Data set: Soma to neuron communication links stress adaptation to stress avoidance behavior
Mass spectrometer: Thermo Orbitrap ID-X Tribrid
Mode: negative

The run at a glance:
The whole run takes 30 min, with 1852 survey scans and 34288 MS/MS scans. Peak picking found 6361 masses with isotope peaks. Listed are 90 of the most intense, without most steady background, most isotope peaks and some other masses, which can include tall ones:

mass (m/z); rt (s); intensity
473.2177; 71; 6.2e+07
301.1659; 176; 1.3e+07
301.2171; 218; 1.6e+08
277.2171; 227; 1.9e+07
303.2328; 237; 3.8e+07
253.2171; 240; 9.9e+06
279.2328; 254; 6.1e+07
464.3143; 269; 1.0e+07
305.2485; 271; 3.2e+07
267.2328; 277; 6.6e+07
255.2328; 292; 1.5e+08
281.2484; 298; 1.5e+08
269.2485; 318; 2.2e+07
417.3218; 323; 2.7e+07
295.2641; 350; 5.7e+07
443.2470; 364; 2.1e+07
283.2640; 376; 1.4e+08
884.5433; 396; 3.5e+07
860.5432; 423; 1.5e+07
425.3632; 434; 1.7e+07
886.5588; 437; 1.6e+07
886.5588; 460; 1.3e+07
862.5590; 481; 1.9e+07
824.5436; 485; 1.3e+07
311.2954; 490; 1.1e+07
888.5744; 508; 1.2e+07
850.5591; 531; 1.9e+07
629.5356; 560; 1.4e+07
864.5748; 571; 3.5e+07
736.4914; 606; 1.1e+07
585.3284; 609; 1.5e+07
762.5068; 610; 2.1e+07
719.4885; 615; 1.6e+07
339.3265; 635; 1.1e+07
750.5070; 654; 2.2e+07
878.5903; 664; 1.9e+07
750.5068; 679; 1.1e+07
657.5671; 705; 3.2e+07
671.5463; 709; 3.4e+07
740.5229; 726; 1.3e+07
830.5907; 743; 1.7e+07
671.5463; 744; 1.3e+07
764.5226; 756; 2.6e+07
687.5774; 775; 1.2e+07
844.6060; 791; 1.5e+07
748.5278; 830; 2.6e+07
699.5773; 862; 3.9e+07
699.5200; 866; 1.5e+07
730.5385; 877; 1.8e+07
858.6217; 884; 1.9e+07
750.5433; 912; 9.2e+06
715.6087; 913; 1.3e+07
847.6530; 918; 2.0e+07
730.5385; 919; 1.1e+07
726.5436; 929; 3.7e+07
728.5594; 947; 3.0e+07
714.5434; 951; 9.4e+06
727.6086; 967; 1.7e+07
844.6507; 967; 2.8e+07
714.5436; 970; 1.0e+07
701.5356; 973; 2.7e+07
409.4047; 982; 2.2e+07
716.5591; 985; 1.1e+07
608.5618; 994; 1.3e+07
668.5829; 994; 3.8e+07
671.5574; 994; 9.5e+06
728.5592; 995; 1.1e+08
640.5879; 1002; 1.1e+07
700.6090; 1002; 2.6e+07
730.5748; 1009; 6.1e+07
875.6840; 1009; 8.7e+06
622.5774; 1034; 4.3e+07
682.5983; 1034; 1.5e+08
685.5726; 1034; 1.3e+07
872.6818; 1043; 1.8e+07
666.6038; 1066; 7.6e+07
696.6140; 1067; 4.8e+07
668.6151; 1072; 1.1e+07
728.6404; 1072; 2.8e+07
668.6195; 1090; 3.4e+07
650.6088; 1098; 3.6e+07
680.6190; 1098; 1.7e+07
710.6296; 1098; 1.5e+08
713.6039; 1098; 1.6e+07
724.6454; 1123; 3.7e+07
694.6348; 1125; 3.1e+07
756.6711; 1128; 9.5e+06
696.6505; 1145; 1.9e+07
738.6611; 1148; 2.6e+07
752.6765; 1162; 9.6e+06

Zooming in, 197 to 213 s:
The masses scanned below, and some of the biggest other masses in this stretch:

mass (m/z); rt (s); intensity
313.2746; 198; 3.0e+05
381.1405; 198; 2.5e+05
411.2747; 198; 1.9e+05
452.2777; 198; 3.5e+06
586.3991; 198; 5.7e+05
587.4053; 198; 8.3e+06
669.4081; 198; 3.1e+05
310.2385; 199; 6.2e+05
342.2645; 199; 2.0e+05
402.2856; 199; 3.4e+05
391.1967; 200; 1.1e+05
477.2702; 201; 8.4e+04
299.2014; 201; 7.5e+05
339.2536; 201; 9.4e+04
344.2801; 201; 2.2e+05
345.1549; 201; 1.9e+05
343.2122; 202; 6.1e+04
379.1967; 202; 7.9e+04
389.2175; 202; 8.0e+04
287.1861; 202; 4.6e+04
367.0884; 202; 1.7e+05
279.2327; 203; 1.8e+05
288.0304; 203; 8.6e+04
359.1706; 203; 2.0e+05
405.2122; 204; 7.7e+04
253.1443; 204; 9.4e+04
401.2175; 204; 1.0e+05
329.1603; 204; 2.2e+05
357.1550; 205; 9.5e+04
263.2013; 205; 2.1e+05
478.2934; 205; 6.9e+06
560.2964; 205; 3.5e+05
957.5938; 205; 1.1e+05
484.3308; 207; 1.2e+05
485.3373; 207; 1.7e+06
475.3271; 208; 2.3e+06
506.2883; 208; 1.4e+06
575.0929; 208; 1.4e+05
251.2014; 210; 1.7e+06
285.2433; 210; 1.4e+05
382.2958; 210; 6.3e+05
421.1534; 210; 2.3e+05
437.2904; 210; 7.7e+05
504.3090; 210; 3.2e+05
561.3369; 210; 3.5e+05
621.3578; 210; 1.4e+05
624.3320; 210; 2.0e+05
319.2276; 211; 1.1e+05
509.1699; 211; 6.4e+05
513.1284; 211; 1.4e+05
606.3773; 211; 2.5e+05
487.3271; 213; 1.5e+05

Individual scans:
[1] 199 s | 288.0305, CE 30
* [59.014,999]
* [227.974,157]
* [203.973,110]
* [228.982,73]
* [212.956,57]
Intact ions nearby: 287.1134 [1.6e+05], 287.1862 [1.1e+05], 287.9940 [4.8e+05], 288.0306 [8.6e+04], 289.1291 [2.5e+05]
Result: Candidate ion formulas, none certain: C11H12Cl2N3O2-, score 0.38. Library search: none. The spectrum may be mixed.

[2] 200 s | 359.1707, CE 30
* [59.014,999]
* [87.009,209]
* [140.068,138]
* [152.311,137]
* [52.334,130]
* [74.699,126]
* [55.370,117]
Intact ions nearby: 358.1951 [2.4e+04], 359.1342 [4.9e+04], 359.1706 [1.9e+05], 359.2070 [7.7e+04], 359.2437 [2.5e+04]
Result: Ion formula probably C17H27O8-.
Annotated peaks:
  87.009 = C3H3O3-
  59.014 = C2H3O2-

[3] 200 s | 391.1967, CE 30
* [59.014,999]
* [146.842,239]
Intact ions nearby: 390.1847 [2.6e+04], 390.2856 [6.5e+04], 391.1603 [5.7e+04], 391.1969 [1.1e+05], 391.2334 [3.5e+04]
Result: Composition C18H31O9-; not identified further. This scan alone may not settle the call. The spectrum may be mixed.
Annotated peaks:
  59.014 = C2H3O2-

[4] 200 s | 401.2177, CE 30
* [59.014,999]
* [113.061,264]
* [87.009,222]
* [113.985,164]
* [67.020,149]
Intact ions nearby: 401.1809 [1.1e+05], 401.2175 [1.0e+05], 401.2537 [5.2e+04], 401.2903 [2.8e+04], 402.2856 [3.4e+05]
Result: Composition C20H33O8-; not identified further.
Annotated peaks:
  113.061 = C6H9O2-
  87.009 = C3H3O3-
  59.014 = C2H3O2-

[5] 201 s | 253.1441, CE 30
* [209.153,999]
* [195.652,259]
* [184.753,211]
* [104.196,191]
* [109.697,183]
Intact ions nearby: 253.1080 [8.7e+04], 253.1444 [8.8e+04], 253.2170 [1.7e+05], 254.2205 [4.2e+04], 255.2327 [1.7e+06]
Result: Composition C14H21O4-; not identified further. This scan alone may not settle the call. The spectrum may be mixed.

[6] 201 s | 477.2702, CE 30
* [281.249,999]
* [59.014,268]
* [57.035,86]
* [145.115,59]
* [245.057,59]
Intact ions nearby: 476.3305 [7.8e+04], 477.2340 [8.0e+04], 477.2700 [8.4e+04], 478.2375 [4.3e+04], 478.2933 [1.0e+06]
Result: Ion formula probably C23H41O10-. This ion alone may not settle the call. The spectrum may be mixed.
Annotated peaks:
  281.249 = C18H33O2-
  59.014 = C2H3O2-
  57.035 = C3H5O-

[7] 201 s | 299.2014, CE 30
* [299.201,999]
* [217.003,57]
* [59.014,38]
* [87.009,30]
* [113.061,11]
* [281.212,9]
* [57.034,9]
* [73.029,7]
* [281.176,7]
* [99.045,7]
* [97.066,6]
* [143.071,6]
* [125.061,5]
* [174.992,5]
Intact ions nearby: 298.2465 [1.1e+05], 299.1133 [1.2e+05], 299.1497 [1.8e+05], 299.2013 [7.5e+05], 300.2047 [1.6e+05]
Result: No formula scored well. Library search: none.

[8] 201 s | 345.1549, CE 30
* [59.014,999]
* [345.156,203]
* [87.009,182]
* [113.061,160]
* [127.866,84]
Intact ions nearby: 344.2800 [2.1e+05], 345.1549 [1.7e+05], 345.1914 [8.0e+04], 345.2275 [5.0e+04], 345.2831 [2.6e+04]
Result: Composition C16H25O8-; not identified further.
Annotated peaks:
  345.156 = precursor
  113.061 = C6H9O2-
  87.009 = C3H3O3-
  59.014 = C2H3O2-

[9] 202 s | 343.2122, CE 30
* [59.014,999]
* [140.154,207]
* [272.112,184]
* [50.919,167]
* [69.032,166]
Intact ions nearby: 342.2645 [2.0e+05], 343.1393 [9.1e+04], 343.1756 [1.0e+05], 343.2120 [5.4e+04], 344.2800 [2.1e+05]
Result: No formula scored well. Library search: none. The spectrum may be mixed.

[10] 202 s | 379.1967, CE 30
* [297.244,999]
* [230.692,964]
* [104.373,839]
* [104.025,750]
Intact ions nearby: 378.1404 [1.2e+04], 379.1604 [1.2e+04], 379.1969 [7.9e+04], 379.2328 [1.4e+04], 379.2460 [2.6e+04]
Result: Ion formula probably C17H31O9-. This scan alone may not settle the call. Much of the strong signal is not assigned to this ion.

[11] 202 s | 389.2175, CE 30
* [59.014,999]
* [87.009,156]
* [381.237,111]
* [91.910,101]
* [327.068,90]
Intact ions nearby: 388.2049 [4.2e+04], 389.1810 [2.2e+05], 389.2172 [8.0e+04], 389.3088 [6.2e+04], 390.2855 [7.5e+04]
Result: Composition C19H33O8-; not identified further.
Annotated peaks:
  87.009 = C3H3O3-
  59.014 = C2H3O2-

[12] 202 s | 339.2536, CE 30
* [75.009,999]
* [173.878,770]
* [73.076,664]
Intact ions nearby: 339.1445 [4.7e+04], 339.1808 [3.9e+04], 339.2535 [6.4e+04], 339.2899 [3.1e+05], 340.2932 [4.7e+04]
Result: Composition C20H35O4-; not identified further. The spectrum may be mixed.

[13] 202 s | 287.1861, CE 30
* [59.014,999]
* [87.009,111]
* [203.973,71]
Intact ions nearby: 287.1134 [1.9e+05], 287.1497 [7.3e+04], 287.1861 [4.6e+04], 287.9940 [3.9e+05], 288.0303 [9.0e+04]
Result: Ion formula probably C15H27O5-. This scan alone may not settle the call. The spectrum may be mixed.
Annotated peaks:
  87.009 = C3H3O3-
  59.014 = C2H3O2-

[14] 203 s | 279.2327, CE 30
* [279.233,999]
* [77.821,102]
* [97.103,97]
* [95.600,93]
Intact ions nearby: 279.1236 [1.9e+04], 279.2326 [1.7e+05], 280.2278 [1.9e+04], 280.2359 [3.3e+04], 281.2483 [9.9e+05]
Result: Composition C18H31O2-; not identified further. This scan alone may not settle the call.

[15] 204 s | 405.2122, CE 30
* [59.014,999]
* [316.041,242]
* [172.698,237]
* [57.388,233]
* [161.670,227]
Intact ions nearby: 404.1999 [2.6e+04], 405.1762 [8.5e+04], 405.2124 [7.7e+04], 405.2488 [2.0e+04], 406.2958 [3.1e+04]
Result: Composition C19H33O9-; not identified further. This scan alone may not settle the call. The spectrum may be mixed.
Annotated peaks:
  59.014 = C2H3O2-

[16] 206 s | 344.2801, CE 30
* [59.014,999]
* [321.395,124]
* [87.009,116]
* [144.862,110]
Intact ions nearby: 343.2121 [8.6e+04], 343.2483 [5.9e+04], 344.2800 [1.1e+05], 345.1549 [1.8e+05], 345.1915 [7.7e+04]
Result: Ion C19H38NO4-, likely [M-H]- of C19H39NO4; structure open.
Annotated peaks:
  87.009 = C3H3O3-
  59.014 = C2H3O2-

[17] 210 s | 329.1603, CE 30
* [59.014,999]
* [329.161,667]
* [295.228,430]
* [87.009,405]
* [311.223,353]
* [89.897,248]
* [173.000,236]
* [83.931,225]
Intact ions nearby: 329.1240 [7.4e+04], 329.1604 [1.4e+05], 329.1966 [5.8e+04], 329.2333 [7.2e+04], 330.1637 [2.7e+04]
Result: Ion formula probably C16H25O7-. This scan alone may not settle the call. The spectrum may be mixed.

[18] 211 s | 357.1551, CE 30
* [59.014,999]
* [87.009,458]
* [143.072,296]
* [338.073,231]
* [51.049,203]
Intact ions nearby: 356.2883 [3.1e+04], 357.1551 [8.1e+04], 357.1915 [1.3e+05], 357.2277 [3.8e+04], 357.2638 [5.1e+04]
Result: Ion formula probably C17H25O8-. The spectrum may be mixed.
Annotated peaks:
  143.072 = C7H11O3-
  87.009 = C3H3O3-
  59.014 = C2H3O2-

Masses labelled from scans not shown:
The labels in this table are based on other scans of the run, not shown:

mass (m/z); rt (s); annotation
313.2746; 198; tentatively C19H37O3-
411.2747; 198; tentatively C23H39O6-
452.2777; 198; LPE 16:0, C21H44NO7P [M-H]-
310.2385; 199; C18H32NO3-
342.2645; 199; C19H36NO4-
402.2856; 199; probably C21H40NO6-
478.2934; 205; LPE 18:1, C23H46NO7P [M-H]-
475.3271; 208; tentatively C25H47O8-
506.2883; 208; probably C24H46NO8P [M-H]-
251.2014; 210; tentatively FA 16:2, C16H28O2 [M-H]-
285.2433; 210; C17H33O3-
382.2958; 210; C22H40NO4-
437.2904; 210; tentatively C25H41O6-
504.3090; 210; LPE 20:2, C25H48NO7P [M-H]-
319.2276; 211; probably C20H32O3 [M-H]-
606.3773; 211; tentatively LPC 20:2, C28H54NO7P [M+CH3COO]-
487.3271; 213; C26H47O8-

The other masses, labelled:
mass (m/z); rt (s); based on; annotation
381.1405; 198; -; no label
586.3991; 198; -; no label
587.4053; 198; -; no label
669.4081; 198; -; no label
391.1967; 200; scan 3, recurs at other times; probably C18H31O9- (the spectrum may be mixed) (perhaps background, or a peak's tail)
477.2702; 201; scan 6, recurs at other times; tentatively C23H41O10- (the spectrum may be mixed) (perhaps background, or a peak's tail)
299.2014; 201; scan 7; no label
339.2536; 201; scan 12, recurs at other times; probably C20H35O4- (the spectrum may be mixed) (perhaps background, or a peak's tail)
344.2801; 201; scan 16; probably C19H39NO4 [M-H]-
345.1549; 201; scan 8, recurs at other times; C16H25O8- (perhaps background, or a peak's tail)
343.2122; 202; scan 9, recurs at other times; no label (perhaps background, or a peak's tail)
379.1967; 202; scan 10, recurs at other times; tentatively C17H31O9- (the spectrum may be mixed) (perhaps background, or a peak's tail)
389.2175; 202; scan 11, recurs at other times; C19H33O8- (perhaps background, or a peak's tail)
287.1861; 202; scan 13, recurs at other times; tentatively C15H27O5- (the spectrum may be mixed) (perhaps background, or a peak's tail)
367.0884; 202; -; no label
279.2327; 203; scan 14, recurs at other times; probably C18H31O2- (perhaps background, or a peak's tail)
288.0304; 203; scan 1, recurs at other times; no label (perhaps background, or a peak's tail)
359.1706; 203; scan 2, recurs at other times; tentatively C17H27O8- (perhaps background, or a peak's tail)
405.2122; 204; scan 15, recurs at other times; probably C19H33O9- (the spectrum may be mixed) (perhaps background, or a peak's tail)
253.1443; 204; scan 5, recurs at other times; probably C14H21O4- (the spectrum may be mixed) (perhaps background, or a peak's tail)
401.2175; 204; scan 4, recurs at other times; C20H33O8- (perhaps background, or a peak's tail)
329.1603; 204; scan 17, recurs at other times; tentatively C16H25O7- (the spectrum may be mixed) (perhaps background, or a peak's tail)
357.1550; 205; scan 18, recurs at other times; tentatively C17H25O8- (the spectrum may be mixed) (perhaps background, or a peak's tail)
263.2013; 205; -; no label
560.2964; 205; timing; probably [M-H+CH3COONa]- of the molecule that gives 478.2934 (LPE 18:1)
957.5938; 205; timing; probably [2M-H]- of the molecule that gives 478.2934 (LPE 18:1)
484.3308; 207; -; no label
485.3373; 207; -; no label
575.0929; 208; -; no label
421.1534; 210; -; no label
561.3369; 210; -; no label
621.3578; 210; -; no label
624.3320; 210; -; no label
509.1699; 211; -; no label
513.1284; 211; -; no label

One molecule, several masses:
- At 205 s, 3 masses probably come from one molecule, LPE 18:1 (C23H46NO7P): 478.2934 [M-H]-, 560.2964 [M-H+CH3COONa]- and 957.5938 [2M-H]-.